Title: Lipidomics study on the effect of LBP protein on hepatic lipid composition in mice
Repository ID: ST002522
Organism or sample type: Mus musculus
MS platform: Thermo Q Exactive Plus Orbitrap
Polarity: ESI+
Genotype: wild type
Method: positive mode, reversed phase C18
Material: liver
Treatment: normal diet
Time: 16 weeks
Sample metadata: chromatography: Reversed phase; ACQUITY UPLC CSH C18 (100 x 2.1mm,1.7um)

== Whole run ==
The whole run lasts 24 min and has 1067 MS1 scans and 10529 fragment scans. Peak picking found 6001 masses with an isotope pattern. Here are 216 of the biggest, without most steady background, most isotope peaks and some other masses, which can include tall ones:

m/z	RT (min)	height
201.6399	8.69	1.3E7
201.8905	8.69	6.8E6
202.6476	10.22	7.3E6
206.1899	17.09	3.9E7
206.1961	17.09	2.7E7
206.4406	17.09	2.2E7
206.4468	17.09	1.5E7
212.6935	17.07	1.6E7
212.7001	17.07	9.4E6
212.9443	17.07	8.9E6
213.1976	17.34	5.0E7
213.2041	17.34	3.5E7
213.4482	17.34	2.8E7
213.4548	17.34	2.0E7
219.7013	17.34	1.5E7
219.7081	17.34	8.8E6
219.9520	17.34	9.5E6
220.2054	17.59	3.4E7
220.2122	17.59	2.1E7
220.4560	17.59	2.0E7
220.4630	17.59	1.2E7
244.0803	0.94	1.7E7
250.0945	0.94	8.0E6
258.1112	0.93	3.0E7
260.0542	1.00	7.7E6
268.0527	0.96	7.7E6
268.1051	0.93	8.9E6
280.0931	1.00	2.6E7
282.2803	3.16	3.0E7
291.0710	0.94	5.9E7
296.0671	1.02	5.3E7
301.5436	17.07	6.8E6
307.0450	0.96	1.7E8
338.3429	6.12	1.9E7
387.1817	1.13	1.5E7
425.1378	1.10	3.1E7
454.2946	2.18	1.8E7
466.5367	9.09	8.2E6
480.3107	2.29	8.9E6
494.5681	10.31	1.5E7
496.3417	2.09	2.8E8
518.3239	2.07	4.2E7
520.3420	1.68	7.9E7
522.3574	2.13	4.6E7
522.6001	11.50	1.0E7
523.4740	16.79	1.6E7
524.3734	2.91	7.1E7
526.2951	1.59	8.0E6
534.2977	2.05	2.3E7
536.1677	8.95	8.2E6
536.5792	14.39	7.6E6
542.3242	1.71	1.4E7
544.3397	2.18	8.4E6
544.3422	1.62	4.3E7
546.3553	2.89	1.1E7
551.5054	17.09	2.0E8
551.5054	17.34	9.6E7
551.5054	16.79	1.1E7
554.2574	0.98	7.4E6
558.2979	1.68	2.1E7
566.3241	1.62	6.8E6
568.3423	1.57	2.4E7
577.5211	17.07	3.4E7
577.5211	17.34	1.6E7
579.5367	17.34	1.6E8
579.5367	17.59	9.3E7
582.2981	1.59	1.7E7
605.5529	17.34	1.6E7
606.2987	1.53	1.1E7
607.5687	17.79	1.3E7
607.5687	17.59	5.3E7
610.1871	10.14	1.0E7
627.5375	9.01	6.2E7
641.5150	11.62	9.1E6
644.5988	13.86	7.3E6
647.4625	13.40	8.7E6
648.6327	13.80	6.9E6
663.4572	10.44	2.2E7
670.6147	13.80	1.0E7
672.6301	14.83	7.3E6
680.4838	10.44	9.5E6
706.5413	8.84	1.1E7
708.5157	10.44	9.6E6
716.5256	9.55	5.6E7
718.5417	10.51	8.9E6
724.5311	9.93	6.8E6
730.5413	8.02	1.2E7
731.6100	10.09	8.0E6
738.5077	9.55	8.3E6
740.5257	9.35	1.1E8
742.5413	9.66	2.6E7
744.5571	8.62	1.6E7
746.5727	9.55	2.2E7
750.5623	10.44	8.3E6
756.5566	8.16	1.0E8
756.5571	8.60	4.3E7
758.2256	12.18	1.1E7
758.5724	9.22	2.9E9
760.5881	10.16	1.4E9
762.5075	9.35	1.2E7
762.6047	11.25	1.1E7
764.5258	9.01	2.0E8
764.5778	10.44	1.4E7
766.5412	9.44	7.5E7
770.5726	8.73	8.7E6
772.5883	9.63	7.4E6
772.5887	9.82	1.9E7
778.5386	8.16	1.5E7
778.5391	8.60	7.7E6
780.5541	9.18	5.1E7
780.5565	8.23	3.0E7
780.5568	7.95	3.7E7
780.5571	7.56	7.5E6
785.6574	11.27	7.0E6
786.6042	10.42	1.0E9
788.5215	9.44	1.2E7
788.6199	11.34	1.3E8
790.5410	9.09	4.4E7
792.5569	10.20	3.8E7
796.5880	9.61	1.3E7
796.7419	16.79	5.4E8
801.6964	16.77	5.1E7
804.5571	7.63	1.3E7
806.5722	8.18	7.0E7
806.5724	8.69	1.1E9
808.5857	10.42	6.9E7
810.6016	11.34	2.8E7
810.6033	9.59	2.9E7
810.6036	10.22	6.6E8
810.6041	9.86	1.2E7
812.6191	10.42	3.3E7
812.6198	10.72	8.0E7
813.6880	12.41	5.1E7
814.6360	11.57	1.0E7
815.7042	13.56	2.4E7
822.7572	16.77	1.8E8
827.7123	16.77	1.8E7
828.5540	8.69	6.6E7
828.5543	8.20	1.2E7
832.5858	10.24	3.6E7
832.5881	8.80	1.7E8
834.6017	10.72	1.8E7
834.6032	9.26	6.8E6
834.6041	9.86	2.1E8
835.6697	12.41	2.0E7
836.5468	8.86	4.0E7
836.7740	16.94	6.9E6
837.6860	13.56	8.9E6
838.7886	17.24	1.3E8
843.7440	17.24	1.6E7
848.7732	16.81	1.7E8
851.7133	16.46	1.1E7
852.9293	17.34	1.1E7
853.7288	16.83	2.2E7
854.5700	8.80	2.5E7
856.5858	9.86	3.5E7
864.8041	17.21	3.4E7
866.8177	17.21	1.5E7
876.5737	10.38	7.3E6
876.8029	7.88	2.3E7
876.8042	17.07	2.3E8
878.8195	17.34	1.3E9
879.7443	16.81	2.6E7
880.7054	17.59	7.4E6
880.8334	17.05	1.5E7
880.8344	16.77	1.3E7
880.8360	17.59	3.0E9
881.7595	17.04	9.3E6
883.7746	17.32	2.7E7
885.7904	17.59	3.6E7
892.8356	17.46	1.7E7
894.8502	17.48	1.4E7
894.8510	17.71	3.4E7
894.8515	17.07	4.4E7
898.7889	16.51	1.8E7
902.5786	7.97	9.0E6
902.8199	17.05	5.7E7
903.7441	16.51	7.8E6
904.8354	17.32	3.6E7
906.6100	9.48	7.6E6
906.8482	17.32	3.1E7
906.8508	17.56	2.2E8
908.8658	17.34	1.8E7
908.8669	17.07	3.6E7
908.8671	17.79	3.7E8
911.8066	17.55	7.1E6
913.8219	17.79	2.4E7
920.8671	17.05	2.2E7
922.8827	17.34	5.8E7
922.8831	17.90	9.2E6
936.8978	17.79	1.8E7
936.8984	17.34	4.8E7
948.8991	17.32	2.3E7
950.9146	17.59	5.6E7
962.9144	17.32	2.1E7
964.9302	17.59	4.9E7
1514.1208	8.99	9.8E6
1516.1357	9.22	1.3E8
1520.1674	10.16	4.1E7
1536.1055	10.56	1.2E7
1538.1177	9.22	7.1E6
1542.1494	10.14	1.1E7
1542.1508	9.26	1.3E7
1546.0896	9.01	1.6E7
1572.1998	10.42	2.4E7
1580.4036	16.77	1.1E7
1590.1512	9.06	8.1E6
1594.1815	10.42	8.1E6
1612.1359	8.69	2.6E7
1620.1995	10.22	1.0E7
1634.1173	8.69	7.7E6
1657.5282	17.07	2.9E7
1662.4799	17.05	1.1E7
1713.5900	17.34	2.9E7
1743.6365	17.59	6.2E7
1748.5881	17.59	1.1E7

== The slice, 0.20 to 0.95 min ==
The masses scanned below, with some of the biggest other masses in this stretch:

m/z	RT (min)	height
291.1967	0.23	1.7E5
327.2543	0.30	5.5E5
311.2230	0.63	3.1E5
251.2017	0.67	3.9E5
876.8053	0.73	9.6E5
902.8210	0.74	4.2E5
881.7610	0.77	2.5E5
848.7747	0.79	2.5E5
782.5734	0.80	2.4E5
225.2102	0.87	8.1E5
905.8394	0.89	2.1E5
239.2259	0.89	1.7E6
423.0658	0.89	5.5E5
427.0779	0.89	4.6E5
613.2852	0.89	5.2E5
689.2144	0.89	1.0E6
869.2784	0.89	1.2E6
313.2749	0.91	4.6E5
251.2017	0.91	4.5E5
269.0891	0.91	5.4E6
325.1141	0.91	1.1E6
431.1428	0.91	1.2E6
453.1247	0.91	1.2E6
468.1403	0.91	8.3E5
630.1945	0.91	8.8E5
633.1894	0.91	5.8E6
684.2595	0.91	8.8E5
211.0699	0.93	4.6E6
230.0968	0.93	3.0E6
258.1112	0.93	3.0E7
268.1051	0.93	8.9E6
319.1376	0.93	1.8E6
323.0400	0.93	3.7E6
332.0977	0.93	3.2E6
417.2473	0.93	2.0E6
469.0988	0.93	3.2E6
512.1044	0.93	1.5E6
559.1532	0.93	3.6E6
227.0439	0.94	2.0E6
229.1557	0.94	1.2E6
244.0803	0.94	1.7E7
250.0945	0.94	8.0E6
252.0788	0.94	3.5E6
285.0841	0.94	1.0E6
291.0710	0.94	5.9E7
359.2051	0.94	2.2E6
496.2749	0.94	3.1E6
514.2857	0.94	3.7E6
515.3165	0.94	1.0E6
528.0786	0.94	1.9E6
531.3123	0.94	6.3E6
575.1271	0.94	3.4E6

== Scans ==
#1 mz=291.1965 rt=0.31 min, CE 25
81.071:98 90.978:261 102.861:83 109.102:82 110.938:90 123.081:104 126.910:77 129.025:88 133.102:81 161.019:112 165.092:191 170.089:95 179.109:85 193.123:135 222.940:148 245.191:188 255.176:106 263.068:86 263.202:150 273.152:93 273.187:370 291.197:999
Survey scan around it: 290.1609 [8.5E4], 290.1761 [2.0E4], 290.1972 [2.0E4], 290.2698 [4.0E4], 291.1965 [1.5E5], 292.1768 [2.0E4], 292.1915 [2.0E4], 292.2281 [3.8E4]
Composition C18H27O3+; not identified further. Estimated probability 0.98.
Assigned peaks: m/z 81.071 C6H9+ | m/z 109.102 C8H13+ (C10H14O3 lost) | m/z 123.081 C8H11O+ (C10H16O2 lost) | m/z 133.102 C10H13+ (C8H14O3 lost) | m/z 165.092 C10H13O2+ (C8H14O lost) | m/z 179.109 C11H15O2+ (C7H12O lost) | m/z 193.123 C12H17O2+ (C6H10O lost) | m/z 245.191 C17H25O+ (CH2O2 lost) | m/z 255.176 C18H23O+ (2 H2O lost) | m/z 273.187 C18H25O2+ (H2O lost) | m/z 291.197 precursor

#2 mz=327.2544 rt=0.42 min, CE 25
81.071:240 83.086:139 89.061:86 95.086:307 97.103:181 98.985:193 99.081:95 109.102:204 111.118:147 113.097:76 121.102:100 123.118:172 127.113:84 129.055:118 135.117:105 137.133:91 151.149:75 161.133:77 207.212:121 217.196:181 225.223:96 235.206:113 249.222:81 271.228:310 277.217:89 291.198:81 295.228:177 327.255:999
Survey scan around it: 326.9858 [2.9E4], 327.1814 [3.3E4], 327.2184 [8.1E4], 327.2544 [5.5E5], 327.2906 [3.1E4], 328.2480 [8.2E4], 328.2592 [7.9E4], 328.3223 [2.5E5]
Composition C19H35O4+; not identified further. Estimated probability 0.97.
Assigned peaks: m/z 81.071 C6H9+ | m/z 83.086 C6H11+ | m/z 95.086 C7H11+ | m/z 97.103 C7H13+ | m/z 99.081 C6H11O+ | m/z 109.102 C8H13+ | m/z 111.118 C8H15+ | m/z 113.097 C7H13O+ | m/z 121.102 C9H13+ | m/z 123.118 C9H15+ | m/z 127.113 C8H15O+ | m/z 129.055 C6H9O3+ (C13H26O lost) | m/z 135.117 C10H15+ (C9H20O4 lost) | m/z 137.133 C10H17+ (C9H18O4 lost) | m/z 151.149 C11H19+ (C8H16O4 lost) | m/z 161.133 C12H17+ | m/z 207.212 C15H27+ (C4H8O4 lost) | m/z 217.196 C16H25+ | m/z 225.223 C15H29O+ (C4H6O3 lost) | m/z 249.222 C17H29O+ (C2H6O3 lost) | m/z 271.228 C16H31O3+ (C3H4O lost) | m/z 327.255 precursor

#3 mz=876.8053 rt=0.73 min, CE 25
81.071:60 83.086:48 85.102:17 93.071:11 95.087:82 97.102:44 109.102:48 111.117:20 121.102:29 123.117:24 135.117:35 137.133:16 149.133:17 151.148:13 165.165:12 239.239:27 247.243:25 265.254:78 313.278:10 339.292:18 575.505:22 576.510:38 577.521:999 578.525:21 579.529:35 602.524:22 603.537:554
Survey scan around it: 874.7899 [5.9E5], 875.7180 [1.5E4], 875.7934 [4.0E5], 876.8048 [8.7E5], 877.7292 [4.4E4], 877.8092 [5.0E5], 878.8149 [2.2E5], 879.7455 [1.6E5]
Lipid: TG 52:2 (C55H102O6, [M+NH4]+).
Assigned peaks: m/z 81.071 C6H9+ | m/z 83.086 C6H11+ | m/z 95.087 C7H11+ | m/z 97.102 C7H13+ | m/z 109.102 C8H13+

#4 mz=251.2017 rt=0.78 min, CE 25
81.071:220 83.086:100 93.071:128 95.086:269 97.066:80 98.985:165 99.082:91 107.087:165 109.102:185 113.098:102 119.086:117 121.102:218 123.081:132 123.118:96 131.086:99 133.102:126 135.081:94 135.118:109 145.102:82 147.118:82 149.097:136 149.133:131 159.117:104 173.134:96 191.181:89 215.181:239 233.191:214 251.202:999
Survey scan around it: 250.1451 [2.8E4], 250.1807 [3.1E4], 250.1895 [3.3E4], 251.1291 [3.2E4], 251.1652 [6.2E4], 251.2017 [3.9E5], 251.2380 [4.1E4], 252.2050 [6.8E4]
Composition C16H27O2+; not identified further. Estimated probability 1.00.
Assigned peaks: m/z 81.071 C6H9+ (C10H18O2 lost) | m/z 83.086 C6H11+ (C10H16O2 lost) | m/z 93.071 C7H9+ (C9H18O2 lost) | m/z 95.086 C7H11+ (C9H16O2 lost) | m/z 97.066 C6H9O+ (C10H18O lost) | m/z 99.082 C6H11O+ (C10H16O lost) | m/z 107.087 C8H11+ (C8H16O2 lost) | m/z 109.102 C8H13+ (C8H14O2 lost) | m/z 113.098 C7H13O+ (C9H14O lost) | m/z 119.086 C9H11+ (C7H16O2 lost) | m/z 121.102 C9H13+ (C7H14O2 lost) | m/z 123.081 C8H11O+ (C8H16O lost) | m/z 123.118 C9H15+ (C7H12O2 lost) | m/z 131.086 C10H11+ | m/z 133.102 C10H13+ (C6H14O2 lost) | m/z 135.081 C9H11O+ (C7H16O lost) | m/z 135.118 C10H15+ (C6H12O2 lost) | m/z 147.118 C11H15+ (C5H12O2 lost) | m/z 149.097 C10H13O+ (C6H14O lost) | m/z 149.133 C11H17+ (C5H10O2 lost) | m/z 173.134 C13H17+ | m/z 191.181 C14H23+ (C2H4O2 lost) | m/z 215.181 C16H23+ (2 H2O lost) | m/z 233.191 C16H25O+ (H2O lost) | m/z 251.202 precursor

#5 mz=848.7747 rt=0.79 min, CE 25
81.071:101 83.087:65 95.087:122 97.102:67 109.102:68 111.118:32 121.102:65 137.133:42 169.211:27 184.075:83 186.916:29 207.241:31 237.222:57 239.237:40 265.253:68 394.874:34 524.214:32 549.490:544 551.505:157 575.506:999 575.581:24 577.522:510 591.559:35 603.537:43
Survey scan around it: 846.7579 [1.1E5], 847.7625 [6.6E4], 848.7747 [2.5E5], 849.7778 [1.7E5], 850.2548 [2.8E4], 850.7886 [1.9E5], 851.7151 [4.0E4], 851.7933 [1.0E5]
[M+NH4]+ of TG 50:2, C53H98O6 (rule-based lipid annotation).
Assigned peaks: m/z 81.071 C6H9+ | m/z 83.087 C6H11+ | m/z 95.087 C7H11+ | m/z 97.102 C7H13+ | m/z 109.102 C8H13+ | m/z 121.102 C9H13+ | m/z 137.133 C10H17+ | m/z 237.222 C16H29O+ | m/z 577.522 C37H69O4+

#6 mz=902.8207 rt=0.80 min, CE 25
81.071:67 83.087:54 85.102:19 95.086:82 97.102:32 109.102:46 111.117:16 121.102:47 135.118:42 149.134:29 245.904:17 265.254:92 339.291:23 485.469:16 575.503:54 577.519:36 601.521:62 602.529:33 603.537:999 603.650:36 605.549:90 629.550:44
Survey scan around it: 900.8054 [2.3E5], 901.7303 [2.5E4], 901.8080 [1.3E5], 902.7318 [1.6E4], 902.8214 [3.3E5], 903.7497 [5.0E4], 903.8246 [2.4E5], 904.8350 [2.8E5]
Level 3: TG 54:3 | C57H104O6 | [M+NH4]+.
Assigned peaks: m/z 81.071 C6H9+ | m/z 83.087 C6H11+ | m/z 95.086 C7H11+ | m/z 109.102 C8H13+ | m/z 121.102 C9H13+ | m/z 135.118 C10H15+ | m/z 265.254 C18H33O+

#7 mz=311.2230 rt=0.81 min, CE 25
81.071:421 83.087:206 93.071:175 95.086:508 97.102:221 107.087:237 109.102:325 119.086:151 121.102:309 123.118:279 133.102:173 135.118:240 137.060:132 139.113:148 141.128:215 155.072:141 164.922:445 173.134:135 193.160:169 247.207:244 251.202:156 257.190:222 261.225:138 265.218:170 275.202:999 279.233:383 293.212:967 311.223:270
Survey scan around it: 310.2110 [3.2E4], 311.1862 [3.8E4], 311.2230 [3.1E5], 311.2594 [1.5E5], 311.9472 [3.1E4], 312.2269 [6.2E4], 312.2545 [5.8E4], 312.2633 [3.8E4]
Composition C18H31O4+; not identified further. Estimated probability 1.00.
Assigned peaks: m/z 81.071 C6H9+ | m/z 83.087 C6H11+ | m/z 93.071 C7H9+ | m/z 95.086 C7H11+ | m/z 97.102 C7H13+ | m/z 107.087 C8H11+ | m/z 109.102 C8H13+ | m/z 119.086 C9H11+ (C9H20O4 lost) | m/z 121.102 C9H13+ (C9H18O4 lost) | m/z 123.118 C9H15+ (C9H16O4 lost) | m/z 133.102 C10H13+ (C8H18O4 lost) | m/z 135.118 C10H15+ (C8H16O4 lost) | m/z 137.060 C8H9O2+ (C10H22O2 lost) | m/z 139.113 C9H15O+ (C9H16O3 lost) | m/z 141.128 C9H17O+ (C9H14O3 lost) | m/z 155.072 C8H11O3+ (C10H20O lost) | m/z 193.160 C13H21O+ (C5H10O3 lost) | m/z 251.202 C16H27O2+ (C2H4O2 lost) | m/z 265.218 C17H29O2+ (CH2O2 lost) | m/z 275.202 C18H27O2+ (2 H2O lost) | m/z 311.223 precursor

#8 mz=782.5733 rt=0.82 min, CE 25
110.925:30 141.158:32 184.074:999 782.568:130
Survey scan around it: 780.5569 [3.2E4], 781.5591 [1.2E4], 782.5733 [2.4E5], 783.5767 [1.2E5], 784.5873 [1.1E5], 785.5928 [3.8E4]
Composition C42H82NNaO8P+; not identified further. Estimated probability 0.90. Class: Glycerophospholipids. Another ion of the same compound would help confirm this.

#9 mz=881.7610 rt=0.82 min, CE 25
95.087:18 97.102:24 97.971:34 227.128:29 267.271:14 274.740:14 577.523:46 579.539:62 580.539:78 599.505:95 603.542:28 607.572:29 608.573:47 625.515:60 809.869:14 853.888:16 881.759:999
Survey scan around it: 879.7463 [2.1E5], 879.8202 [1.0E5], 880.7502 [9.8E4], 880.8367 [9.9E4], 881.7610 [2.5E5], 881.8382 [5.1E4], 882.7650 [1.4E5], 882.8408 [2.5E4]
Ion C55H102NaO6+, likely [M+Na]+ of C55H102O6; structure open. Estimated probability 0.92.
Assigned peaks: m/z 95.087 C7H11+ | m/z 97.102 C7H13+ | m/z 227.128 C10H20NaO4+ | m/z 267.271 C18H35O+ | m/z 599.505 C37H68NaO4+ | m/z 603.542 C39H71O4+ | m/z 607.572 C39H75O4+ | m/z 881.759 precursor

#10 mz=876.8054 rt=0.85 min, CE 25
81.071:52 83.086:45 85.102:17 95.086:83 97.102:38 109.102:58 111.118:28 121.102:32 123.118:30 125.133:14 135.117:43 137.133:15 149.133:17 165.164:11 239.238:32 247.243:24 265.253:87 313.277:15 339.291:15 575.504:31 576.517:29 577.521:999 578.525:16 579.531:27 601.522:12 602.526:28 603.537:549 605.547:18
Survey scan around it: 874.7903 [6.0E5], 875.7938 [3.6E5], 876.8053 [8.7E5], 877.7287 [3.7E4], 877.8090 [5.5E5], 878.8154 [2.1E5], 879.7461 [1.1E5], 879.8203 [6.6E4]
[M+NH4]+ of TG 52:2, C55H102O6 (rule-based lipid annotation).
Assigned peaks: m/z 81.071 C6H9+ | m/z 83.086 C6H11+ | m/z 95.086 C7H11+ | m/z 109.102 C8H13+ | m/z 135.117 C10H15+

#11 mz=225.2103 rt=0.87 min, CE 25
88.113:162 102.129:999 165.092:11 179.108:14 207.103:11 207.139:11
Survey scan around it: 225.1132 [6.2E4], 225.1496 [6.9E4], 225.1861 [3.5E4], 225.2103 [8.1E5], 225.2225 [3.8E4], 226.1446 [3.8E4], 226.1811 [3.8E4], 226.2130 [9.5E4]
No confident match or formula.

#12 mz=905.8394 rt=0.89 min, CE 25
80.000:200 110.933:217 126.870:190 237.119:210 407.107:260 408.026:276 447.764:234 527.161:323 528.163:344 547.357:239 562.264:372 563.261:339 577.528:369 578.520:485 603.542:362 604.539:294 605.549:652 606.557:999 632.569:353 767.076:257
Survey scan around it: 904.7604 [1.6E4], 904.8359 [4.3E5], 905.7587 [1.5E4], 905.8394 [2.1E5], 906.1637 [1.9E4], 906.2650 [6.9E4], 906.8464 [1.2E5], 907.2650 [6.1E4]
Composition C57H110NO6+; not identified further. What was isolated is the M+1 isotope of that ion.

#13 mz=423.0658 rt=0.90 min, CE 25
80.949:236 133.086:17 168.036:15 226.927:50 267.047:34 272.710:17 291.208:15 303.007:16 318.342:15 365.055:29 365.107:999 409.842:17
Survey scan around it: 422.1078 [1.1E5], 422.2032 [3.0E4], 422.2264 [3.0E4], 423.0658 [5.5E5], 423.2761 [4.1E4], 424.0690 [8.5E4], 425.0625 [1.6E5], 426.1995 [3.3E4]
Likely metal adduct ion. Estimated probability 0.55.

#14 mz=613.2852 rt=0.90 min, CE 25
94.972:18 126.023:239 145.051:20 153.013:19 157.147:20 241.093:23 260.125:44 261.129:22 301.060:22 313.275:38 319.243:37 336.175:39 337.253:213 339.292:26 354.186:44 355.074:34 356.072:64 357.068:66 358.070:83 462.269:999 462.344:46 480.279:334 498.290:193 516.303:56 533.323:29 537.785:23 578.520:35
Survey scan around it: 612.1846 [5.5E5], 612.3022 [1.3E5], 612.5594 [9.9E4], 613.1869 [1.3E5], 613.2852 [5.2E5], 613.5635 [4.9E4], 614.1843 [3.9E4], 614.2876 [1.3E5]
[M+NH4]+ of C26H45NO10S2; a weak lead is 3-Sulfocholyltaurine, CC(CCC(=O)NCCS(=O)(=O)O)C1CCC2C3C(O)CC4CC(OS(=O)(=O)O)CCC4(C)C3CC(O)C12C or something close to it. Estimated probability 0.50. Class: Steroids and steroid derivatives.
Structure candidates for C26H45NO10S2 [M+NH4]+, most likely first: 3-Sulfocholyltaurine, CC(CCC(=O)NCCS(=O)(=O)O)C1CCC2C3C(O)CC4CC(OS(=O)(=O)O)CCC4(C)C3CC(O)C12C 20% | CC(CCC(=O)NCCS(=O)(=O)O)C1CCC2C3C(OS(=O)(=O)O)CC4CC(O)CCC4(C)C3CC(O)C12C 4% | CC(CCC(=O)NCCS(=O)(=O)O)C1CCC2C3C(O)CC4CC(O)CCC4(C)C3CC(OS(=O)(=O)O)C12C (in silico) 3% | other 73%
Assigned peaks: m/z 126.023 C2H8NO3S+ | m/z 516.303 C26H46NO7S+ (H3NO3S lost)

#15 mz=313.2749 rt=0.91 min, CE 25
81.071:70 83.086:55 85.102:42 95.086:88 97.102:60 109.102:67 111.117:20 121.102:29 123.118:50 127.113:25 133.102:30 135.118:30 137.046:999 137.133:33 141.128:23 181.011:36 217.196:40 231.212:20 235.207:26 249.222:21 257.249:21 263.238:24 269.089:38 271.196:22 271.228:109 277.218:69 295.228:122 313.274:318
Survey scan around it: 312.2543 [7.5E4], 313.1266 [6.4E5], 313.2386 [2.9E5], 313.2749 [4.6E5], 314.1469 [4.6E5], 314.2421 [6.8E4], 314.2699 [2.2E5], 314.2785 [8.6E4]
Composition C19H37O3+; not identified further. This scan alone may not settle the call. Some main peaks are unassigned, so the spectrum may be mixed. The spectrum may be mixed.

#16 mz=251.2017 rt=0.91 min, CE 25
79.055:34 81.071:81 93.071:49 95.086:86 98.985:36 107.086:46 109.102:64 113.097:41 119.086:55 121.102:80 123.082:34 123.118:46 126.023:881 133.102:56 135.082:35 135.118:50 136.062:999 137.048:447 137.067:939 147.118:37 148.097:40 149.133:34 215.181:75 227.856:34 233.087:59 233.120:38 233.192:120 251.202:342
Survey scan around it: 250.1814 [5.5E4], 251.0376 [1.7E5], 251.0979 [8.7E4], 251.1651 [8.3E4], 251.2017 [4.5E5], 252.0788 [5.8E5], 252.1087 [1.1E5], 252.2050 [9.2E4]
Composition C16H27O2+; not identified further. This scan alone may not settle the call. Some main peaks are unassigned, so the spectrum may be mixed.

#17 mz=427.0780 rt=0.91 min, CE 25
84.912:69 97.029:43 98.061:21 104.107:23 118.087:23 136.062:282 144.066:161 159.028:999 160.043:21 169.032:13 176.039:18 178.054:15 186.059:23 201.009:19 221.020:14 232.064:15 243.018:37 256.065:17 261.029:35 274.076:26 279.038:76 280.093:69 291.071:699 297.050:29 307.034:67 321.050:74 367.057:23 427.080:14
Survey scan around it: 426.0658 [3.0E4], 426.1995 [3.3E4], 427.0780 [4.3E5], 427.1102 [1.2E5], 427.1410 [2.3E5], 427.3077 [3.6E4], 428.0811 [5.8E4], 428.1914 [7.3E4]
No annotation.

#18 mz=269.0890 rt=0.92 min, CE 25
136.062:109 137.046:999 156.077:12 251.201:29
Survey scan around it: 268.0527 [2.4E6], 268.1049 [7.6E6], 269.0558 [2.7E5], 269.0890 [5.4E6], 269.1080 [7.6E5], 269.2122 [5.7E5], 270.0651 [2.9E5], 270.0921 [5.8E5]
C10H12N4O5, seen as [M+H]+; assigned to Inosine, O=c1nc[nH]c2c1ncn2C1OC(CO)C(O)C1O. Estimated probability 0.91.
Structure candidates for C10H12N4O5 [M+H]+, most likely first: Inosine, O=c1nc[nH]c2c1ncn2C1OC(CO)C(O)C1O 91% | other 9%
Assigned peaks: m/z 136.062 C4H10NO4+ (C6H3N3O lost) | m/z 137.046 C5H5N4O+ (C5H8O4 lost)

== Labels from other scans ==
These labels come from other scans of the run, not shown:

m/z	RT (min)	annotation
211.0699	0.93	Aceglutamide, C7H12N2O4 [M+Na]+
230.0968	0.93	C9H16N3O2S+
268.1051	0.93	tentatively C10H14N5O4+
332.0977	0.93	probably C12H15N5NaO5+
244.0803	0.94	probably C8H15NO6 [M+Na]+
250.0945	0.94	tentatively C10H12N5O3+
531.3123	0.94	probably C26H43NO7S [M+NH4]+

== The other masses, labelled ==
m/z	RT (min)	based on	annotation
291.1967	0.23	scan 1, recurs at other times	C18H27O3+ (perhaps background, or a peak's tail)
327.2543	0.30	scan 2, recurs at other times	C19H35O4+ (perhaps background, or a peak's tail)
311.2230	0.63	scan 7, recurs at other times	C18H31O4+ (perhaps background, or a peak's tail)
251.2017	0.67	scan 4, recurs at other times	C16H27O2+ (perhaps background, or a peak's tail)
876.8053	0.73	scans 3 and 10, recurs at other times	TG 52:2, C55H102O6 [M+NH4]+ (perhaps background, or a peak's tail)
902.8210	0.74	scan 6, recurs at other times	TG 54:3, C57H104O6 [M+NH4]+ (perhaps background, or a peak's tail)
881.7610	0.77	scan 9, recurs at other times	probably C55H102O6 [M+Na]+ (perhaps background, or a peak's tail)
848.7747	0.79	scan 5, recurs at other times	TG 50:2, C53H98O6 [M+NH4]+ (perhaps background, or a peak's tail)
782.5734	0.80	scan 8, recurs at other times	probably C42H82NNaO8P+ (perhaps background, or a peak's tail)
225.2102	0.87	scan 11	unassigned
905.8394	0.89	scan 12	perhaps an isotope peak of C57H110NO6+
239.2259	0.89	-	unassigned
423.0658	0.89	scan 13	probably a metal adduct ion
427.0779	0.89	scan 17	unassigned
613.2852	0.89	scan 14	tentatively 3-Sulfocholyltaurine or an isomer, C26H45NO10S2 [M+NH4]+
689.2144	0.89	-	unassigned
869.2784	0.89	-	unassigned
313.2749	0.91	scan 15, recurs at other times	probably C19H37O3+ (the spectrum may be mixed) (perhaps background, or a peak's tail)
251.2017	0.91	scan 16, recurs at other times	probably C16H27O2+ (the spectrum may be mixed) (perhaps background, or a peak's tail)
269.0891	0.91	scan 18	Inosine, C10H12N4O5 [M+H]+
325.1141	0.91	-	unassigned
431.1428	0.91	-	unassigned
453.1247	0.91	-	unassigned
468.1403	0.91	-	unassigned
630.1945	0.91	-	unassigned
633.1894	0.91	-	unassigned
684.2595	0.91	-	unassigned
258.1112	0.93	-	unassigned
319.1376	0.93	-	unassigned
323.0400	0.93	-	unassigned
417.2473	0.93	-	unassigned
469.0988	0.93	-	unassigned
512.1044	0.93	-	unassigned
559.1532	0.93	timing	probably [2M+Na]+ of the molecule that gives 269.0891 (Inosine)
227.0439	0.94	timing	probably [M+K]+ of the molecule that gives 211.0699 (Aceglutamide)
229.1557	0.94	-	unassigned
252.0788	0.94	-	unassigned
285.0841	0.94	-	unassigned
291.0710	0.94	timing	probably [M+Na]+ of the molecule that gives 269.0891 (Inosine)
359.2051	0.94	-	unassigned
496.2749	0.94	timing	probably [M+H-H2O]+ of the molecule that gives 531.3123 (C26H43NO7S)
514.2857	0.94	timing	probably [M+H]+ of the molecule that gives 531.3123 (C26H43NO7S)
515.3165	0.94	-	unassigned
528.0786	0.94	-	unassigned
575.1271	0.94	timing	probably [2M+K]+ of the molecule that gives 269.0891 (Inosine)

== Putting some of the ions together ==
- At 0.91 min, 4 masses probably come from one molecule, Inosine (C10H12N4O5): 269.0891 [M+H]+, 291.0710 [M+Na]+, 559.1532 [2M+Na]+ and 575.1271 [2M+K]+.
- At 0.93 min, 2 masses probably come from one molecule, Aceglutamide (C7H12N2O4): 211.0699 [M+Na]+ and 227.0439 [M+K]+.
- At 0.94 min, 3 masses probably come from one molecule, C26H43NO7S: 531.3123 [M+NH4]+, 514.2857 [M+H]+ and 496.2749 [M+H-H2O]+.